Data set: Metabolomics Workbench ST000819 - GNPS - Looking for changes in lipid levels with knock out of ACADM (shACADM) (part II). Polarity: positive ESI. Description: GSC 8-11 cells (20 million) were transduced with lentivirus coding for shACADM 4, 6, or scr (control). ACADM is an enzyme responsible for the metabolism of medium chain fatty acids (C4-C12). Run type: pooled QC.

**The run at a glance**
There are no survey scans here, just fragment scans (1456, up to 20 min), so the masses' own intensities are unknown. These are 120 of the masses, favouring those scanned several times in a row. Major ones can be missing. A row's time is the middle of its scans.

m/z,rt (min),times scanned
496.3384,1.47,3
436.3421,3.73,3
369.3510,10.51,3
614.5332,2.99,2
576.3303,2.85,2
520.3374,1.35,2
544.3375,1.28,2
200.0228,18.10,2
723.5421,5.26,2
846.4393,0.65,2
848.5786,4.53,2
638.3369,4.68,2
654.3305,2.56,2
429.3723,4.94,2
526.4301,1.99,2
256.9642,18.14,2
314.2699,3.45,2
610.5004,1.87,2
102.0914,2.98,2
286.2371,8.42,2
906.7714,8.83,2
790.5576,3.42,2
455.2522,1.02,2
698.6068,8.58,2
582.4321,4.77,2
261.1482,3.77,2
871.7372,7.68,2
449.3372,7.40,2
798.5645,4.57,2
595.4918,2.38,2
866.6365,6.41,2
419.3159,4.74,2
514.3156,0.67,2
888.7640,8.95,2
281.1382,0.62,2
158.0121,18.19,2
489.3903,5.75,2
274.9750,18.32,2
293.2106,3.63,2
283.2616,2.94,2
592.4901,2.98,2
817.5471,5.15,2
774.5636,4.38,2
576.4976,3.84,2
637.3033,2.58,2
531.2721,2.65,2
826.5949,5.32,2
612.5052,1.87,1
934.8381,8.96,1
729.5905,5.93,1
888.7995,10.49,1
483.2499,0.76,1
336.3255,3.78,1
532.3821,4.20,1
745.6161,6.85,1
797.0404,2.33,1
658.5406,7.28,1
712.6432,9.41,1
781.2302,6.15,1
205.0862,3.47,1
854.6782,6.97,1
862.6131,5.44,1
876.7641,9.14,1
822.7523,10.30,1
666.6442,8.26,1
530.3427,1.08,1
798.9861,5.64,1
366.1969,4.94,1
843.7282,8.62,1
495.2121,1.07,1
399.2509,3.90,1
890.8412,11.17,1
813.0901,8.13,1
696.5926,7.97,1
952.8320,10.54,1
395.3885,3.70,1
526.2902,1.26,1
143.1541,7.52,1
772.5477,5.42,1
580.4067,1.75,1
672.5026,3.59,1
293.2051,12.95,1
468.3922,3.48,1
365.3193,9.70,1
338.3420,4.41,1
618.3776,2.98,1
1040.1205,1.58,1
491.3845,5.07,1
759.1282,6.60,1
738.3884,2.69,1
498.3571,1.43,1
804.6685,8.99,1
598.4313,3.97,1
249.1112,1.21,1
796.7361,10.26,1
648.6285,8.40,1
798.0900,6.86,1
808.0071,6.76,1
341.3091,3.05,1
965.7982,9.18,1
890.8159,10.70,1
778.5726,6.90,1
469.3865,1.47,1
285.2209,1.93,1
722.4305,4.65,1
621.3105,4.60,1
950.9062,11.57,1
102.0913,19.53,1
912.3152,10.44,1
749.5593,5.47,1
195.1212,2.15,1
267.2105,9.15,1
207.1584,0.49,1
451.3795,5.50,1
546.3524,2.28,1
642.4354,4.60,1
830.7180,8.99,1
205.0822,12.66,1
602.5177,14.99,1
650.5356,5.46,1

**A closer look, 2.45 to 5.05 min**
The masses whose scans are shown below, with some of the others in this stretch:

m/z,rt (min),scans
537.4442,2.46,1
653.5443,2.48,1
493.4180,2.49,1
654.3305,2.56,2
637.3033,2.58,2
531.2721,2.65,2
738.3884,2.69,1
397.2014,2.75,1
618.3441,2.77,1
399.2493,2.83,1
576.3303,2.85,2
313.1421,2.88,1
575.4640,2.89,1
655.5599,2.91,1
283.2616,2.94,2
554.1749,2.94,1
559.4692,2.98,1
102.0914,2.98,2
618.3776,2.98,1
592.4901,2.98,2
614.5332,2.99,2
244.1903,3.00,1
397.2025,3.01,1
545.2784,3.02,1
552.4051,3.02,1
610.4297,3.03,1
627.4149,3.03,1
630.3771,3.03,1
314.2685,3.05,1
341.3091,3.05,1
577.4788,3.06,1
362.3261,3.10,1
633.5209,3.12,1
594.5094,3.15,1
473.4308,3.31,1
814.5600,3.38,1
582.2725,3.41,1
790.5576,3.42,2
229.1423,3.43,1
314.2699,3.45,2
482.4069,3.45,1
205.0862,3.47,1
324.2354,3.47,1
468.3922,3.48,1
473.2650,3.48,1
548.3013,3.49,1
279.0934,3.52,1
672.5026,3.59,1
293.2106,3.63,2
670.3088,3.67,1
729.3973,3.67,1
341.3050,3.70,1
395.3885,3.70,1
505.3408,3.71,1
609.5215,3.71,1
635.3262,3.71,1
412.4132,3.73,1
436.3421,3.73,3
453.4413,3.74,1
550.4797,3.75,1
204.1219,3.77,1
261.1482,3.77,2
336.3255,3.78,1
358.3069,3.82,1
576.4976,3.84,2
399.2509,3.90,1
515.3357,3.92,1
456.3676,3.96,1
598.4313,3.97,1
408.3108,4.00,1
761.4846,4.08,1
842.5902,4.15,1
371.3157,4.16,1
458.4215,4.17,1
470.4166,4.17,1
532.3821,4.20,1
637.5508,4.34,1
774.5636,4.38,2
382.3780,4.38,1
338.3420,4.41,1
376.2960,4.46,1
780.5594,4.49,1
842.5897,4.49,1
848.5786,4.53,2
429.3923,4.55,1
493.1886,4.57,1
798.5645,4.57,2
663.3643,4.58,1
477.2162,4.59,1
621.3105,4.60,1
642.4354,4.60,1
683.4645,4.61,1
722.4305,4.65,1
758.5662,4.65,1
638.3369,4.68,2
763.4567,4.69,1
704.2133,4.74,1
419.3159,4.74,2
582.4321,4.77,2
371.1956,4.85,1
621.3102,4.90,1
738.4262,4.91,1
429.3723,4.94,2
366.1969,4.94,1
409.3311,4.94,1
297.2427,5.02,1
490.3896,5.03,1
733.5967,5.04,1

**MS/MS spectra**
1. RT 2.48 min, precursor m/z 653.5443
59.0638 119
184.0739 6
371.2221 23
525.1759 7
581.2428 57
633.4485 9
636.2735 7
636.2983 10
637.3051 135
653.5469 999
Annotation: Tentative composition C38H73N2O6+. This ion alone may not settle the call.

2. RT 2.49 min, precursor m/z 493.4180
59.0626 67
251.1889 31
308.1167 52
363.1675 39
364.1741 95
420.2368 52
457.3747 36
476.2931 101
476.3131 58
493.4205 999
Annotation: Tentative composition C26H57N2O6+. This ion alone may not settle the call.

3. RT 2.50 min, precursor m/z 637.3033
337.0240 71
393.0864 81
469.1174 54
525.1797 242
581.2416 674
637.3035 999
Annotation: Tentative composition C33H51O8P2+. This ion alone may not settle the call.
Peaks:
- 337.0240 = C11H15O8P2+
- 393.0864 = C15H23O8P2+
- 469.1174 = C21H27O8P2+
- 525.1797 = C25H35O8P2+
- 581.2416 = C29H43O8P2+
- 637.3035 = C33H51O8P2+ (precursor)

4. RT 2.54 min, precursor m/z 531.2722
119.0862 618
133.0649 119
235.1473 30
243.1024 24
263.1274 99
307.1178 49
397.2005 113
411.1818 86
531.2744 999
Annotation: Tentative composition C33H39O6+. This ion alone may not settle the call.
Peaks:
- 119.0862 = C9H11+
- 133.0649 = C9H9O+
- 235.1473 = C18H19+
- 263.1274 = C15H19O4+
- 307.1178 = C16H19O6+
- 397.2005 = C24H29O5+
- 411.1818 = C24H27O6+
- 531.2744 = C33H39O6+ (precursor)

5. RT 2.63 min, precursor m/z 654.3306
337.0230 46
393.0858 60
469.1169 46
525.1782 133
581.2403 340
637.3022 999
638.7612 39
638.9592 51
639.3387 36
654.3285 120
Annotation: Tentatively CC(C)(C)c1ccc(OP2(=O)OCC3(CO2)COP(=O)(Oc2ccc(C(C)(C)C)cc2C(C)(C)C)OC3)c(C(C)(C)C)c1 (C33H50O8P2, [M+NH4]+).
Peaks:
- 337.0230 = C11H15O8P2+
- 393.0858 = C15H23O8P2+
- 469.1169 = C21H27O8P2+
- 525.1782 = C25H35O8P2+
- 581.2403 = C29H43O8P2+
- 637.3022 = C33H51O8P2+
- 654.3285 = C33H54NO8P2+ (precursor)
Ranked candidates for C33H50O8P2 [M+NH4]+:
- CC(C)(C)c1ccc(OP2(=O)OCC3(CO2)COP(=O)(Oc2ccc(C(C)(C)C)cc2C(C)(C)C)OC3)c(C(C)(C)C)c1: 0.63
- something else: 0.37

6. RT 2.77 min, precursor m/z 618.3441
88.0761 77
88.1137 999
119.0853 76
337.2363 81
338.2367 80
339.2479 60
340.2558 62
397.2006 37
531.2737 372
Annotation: By mass alone: 119.0853 C9H11+, 88.0761 C4H10NO+.

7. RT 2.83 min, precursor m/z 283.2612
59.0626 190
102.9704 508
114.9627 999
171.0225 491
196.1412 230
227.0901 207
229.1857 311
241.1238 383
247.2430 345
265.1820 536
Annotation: Unknown.

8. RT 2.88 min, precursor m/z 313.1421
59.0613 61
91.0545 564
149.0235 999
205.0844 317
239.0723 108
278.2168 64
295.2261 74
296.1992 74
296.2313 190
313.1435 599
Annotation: By mass alone: 91.0545 C7H7+, 59.0613 C2H7N2+. Commonly read as 91.0545 (benzyl or tropylium), though other structures fit.

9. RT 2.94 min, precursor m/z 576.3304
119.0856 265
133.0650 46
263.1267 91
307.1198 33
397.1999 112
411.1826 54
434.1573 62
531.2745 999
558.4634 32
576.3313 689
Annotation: Precursor loses C2H7N to 531.2745. By mass alone: 119.0856 C9H11+. Tentative formulas, best first: C35H46NO6+ 0.35.

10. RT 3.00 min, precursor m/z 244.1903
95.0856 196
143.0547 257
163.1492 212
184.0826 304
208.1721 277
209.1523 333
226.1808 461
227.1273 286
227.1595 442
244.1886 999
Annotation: Precursor loses H2O to 226.1808. By mass alone: 95.0856 C7H11+.

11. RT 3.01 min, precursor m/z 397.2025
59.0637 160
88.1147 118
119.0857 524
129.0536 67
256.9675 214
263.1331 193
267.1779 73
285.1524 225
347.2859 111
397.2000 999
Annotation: By mass alone: 119.0857 C9H11+.

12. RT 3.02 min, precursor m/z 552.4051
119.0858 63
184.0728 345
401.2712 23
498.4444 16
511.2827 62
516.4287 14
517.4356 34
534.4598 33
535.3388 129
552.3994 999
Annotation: Ion C28H59NO7P+, likely [M+H]+ of C28H58NO7P; structure open. Likely class: Glycerophospholipids.
Peaks:
- 119.0858 = C9H11+
- 184.0728 = C5H15NO4P+
- 552.3994 = C28H59NO7P+ (precursor)
Ranked candidates for C28H58NO7P [M+H]+:
- CC(C)CCCCCCCCCCCCCC(C)CC(=O)OCC(O)COP(=O)([O-])OCC[N+](C)(C)C: 0.12
- CCCCCCCCCCCCCCCCOC(C)(C)C(COP(=O)([O-])OCC[N+](C)(C)C)OC(C)=O: 0.04
- something else: 0.84

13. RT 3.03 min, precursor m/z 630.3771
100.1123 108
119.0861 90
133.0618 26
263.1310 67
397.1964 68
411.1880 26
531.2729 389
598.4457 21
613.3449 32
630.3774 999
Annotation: By mass alone: 119.0861 C9H11+, 100.1123 C6H14N+.

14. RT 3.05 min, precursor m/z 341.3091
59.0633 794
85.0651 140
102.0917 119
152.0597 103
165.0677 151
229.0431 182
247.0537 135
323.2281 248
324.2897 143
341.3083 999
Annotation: By mass alone: 102.0917 C5H12NO+, 85.0651 C5H9O+.

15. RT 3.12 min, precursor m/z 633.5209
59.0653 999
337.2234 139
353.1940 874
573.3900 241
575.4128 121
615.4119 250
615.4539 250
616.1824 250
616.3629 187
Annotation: Tentative composition C38H69N2O5+. This ion alone may not settle the call.

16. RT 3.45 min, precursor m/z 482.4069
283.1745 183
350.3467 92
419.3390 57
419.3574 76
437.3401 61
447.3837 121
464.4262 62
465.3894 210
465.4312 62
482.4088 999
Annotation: Unassigned.

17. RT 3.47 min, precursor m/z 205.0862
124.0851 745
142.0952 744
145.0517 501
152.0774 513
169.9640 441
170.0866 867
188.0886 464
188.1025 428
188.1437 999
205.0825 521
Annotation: Tentative composition C12H13O3+. The call may need more than this one scan. Much of the strong signal is not assigned to this ion.

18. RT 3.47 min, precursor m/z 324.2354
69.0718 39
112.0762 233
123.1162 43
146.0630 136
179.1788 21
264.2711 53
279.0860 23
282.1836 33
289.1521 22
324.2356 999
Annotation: By mass alone: 123.1162 C9H15+, 112.0762 C6H10NO+. Tentative formulas, best first: C19H34NOS+ 0.48.

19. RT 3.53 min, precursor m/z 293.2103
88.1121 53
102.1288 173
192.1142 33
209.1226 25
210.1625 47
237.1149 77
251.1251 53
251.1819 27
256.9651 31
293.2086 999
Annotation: By mass alone: 102.1288 C6H16N+, 88.1121 C5H14N+.

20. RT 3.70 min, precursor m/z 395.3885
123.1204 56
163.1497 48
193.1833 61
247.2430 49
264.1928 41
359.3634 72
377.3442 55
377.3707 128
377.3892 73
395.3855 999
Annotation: Not annotated.

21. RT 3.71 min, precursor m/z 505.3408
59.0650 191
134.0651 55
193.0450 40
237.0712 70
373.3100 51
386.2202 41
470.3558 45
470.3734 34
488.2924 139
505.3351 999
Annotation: Unknown.

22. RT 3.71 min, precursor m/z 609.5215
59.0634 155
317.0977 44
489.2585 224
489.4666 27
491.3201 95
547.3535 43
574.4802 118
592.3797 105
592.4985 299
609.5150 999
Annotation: Precursor loses NH3 to 592.4985.

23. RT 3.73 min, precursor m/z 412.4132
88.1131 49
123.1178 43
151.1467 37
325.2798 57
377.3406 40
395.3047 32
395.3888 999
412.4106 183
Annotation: Ion C26H54NO2+, likely [M+NH4]+ of C26H50O2; structure open.
Peaks:
- 123.1178 = C9H15+
- 395.3888 = C26H51O2+
- 412.4106 = C26H54NO2+ (precursor)

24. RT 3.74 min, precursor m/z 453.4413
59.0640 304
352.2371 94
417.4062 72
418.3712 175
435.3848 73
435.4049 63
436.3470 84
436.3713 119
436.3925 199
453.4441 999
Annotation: Ion formula C28H57N2O2+; adduct and structure open. This ion alone may not settle the call.

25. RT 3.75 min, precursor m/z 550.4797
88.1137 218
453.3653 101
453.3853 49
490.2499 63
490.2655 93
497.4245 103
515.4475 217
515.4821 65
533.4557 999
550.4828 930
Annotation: Precursor loses NH3 to 533.4557. Tentative formulas, best first: C34H64NO4+ 0.53. Under C34H64NO4+: fragment formulas: 533.4557 C34H61O4+, 515.4475 C34H59O3+.

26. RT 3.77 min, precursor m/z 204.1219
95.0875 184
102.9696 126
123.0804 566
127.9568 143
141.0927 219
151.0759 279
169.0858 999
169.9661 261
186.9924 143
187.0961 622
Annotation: Ion C9H18NO4+, likely [M+NH4]+ of C9H14O4; structure open.
Peaks:
- 123.0804 = C8H11O+
- 151.0759 = C9H11O2+
- 169.0858 = C9H13O3+
- 187.0961 = C9H15O4+

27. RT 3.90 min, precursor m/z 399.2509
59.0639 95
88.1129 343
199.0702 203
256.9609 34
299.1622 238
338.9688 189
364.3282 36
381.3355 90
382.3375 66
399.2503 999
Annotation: Tentative composition C18H40O7P+. The call may need more than this one scan.

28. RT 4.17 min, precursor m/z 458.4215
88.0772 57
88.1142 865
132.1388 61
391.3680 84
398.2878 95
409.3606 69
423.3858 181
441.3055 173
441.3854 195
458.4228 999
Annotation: Precursor loses H2O + NH3 to 423.3858. By mass alone: 132.1388 C7H18NO+.

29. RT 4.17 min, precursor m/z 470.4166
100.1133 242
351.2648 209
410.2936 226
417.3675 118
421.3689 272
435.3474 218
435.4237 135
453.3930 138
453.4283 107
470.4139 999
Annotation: Precursor loses NH3 to 453.3930.

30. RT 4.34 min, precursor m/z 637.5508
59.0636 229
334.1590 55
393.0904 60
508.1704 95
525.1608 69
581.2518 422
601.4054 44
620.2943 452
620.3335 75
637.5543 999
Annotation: Tentative composition C38H73N2O5+. This ion alone may not settle the call.

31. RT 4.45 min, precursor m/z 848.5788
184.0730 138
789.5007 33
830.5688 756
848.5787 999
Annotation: Probably PC 40:7;O, C48H82NO9P, as [M+H]+. This scan alone may not settle the call.
Peaks:
- 184.0730 = C5H15NO4P+
- 830.5688 = C48H81NO8P+
- 848.5787 = C48H83NO9P+ (precursor)

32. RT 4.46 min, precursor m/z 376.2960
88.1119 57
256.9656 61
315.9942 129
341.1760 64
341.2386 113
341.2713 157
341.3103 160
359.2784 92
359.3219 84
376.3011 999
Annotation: By mass alone: 88.1119 C5H14N+.

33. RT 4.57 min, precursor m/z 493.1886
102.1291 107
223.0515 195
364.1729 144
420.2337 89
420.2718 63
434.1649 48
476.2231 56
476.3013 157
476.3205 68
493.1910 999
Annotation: Not annotated.

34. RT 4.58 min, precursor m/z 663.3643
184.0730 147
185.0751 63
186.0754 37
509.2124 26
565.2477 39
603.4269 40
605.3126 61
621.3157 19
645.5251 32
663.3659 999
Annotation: No confident match or formula.

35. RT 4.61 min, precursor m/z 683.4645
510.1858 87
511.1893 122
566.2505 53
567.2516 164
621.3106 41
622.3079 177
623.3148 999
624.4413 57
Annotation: Tentative composition C38H68O8P+. This ion alone may not settle the call. Much of the strong signal is not assigned to this ion.

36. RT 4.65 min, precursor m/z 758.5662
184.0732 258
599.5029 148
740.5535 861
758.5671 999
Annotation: Tentative formulas, best first: C44H76N3O7+ 0.09.

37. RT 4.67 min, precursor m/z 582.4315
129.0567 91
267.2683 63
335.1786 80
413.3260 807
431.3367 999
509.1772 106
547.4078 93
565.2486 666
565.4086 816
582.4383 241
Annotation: Tentative composition C33H60NO7+.
Peaks:
- 267.2683 = C18H35O+
- 413.3260 = C24H45O5+
- 431.3367 = C24H47O6+
- 565.4086 = C33H57O7+
- 582.4383 = C33H60NO7+ (precursor)

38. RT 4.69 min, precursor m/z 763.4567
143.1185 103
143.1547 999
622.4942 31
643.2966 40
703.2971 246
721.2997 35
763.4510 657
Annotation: By mass alone: 143.1547 C8H19N2+, 143.1185 C7H15N2O+.

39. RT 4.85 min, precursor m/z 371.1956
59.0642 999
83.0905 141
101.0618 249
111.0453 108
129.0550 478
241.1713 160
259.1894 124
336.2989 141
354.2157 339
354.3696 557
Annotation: By mass alone: 129.0550 C6H9O3+.

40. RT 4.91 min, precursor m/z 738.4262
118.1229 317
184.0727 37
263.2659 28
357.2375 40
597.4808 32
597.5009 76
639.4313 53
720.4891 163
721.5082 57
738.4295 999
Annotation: By mass alone: 118.1229 C6H16NO+.

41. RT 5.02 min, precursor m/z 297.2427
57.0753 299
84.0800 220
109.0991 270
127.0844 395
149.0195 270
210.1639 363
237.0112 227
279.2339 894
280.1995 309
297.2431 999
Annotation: Precursor loses H2O to 279.2339. By mass alone: 84.0800 C5H10N+. Commonly read as 84.0800 (lysine or pipecolate immonium), though other structures fit.

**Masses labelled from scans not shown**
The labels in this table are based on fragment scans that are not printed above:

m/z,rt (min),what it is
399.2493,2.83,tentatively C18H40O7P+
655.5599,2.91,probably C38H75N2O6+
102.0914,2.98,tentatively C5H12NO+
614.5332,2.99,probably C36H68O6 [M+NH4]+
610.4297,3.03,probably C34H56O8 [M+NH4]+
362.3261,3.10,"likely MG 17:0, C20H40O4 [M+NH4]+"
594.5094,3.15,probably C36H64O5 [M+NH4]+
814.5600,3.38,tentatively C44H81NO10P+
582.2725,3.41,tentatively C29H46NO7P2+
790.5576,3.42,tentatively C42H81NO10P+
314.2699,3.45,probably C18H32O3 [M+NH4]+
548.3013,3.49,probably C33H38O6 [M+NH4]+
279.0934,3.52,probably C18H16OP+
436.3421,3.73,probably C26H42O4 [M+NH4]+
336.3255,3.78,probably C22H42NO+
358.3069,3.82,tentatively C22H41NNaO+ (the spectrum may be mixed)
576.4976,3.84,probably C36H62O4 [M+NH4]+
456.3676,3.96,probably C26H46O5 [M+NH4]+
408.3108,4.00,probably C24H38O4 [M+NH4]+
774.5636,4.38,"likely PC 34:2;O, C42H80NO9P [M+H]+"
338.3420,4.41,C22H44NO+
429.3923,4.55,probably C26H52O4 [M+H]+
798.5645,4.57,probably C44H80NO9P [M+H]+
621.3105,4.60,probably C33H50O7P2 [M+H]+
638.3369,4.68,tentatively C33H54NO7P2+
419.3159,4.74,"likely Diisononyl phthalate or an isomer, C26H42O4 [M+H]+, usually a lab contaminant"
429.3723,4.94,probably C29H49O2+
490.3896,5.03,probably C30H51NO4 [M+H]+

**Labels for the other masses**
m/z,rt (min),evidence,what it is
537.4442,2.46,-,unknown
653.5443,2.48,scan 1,tentatively C38H73N2O6+
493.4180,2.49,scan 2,tentatively C26H57N2O6+
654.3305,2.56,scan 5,"tentatively CC(C)(C)c1ccc(OP2(=O)OCC3(CO2)COP(=O)(Oc2ccc(C(C)(C)C)cc2C(C)(C)C)OC3)c(C(C)(C)C)c1, C33H50O8P2 [M+NH4]+, usually a lab contaminant"
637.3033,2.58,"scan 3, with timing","probably [M+H]+ of the molecule that gives 654.3305 (C33H50O8P2), usually a lab contaminant"
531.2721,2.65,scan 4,tentatively C33H39O6+
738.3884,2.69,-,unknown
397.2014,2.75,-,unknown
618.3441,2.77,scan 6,unknown
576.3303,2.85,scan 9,unknown
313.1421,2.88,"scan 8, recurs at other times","unknown (perhaps background, or a peak's tail)"
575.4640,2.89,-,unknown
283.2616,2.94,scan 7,unknown
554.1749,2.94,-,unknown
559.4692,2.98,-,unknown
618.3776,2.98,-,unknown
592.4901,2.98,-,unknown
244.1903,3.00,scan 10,unknown
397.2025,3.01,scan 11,unknown
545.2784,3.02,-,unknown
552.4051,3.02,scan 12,probably C28H58NO7P [M+H]+
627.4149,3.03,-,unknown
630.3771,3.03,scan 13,unknown
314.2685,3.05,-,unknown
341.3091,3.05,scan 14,unknown
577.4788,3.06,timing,probably [M+H]+ of the molecule that gives 594.5094 (C36H64O5)
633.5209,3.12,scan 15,tentatively C38H69N2O5+
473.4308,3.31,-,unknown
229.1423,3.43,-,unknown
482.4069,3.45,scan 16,unknown
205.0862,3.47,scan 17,tentatively C12H13O3+ (the spectrum may be mixed)
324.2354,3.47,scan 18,unknown
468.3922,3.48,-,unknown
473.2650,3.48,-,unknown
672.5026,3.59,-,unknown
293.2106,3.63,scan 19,unknown
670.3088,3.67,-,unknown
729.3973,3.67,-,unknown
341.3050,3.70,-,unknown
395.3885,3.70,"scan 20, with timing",probably [M+H]+ of the molecule that gives 412.4132 (C26H50O2)
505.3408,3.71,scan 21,unknown
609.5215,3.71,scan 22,unknown
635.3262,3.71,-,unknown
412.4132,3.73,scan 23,probably C26H50O2 [M+NH4]+
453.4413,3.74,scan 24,probably C28H57N2O2+
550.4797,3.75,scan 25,unknown
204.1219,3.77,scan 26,probably C9H14O4 [M+NH4]+
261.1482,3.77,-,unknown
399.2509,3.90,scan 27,tentatively C18H40O7P+
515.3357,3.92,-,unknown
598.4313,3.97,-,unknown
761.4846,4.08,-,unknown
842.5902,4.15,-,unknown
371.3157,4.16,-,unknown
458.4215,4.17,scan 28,unknown
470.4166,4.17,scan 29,unknown
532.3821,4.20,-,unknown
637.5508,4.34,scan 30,tentatively C38H73N2O5+
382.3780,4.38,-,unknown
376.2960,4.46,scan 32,unknown
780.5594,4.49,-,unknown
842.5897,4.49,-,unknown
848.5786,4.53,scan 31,"likely PC 40:7;O, C48H82NO9P [M+H]+"
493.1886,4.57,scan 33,unknown
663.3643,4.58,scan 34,unknown
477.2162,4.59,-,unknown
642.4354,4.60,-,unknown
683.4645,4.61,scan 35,tentatively C38H68O8P+ (the spectrum may be mixed)
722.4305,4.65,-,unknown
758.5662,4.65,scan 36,unknown
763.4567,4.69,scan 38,unknown
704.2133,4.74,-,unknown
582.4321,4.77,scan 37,tentatively C33H60NO7+
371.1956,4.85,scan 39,unknown
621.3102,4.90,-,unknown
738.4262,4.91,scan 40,unknown
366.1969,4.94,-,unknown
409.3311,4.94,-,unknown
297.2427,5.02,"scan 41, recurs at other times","unknown (perhaps background, or a peak's tail)"
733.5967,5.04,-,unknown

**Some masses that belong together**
- At 2.56 min, 2 masses probably come from one molecule, tentatively CC(C)(C)c1ccc(OP2(=O)OCC3(CO2)COP(=O)(Oc2ccc(C(C)(C)C)cc2C(C)(C)C)OC3)c(C(C)(C)C)c1 (C33H50O8P2), usually a lab contaminant: 654.3305 [M+NH4]+ and 637.3033 [M+H]+.
- At 3.15 min, 2 masses probably come from one molecule, C36H64O5: 594.5094 [M+NH4]+ and 577.4788 [M+H]+.
- At 3.73 min, 2 masses probably come from one molecule, C26H50O2: 412.4132 [M+NH4]+ and 395.3885 [M+H]+.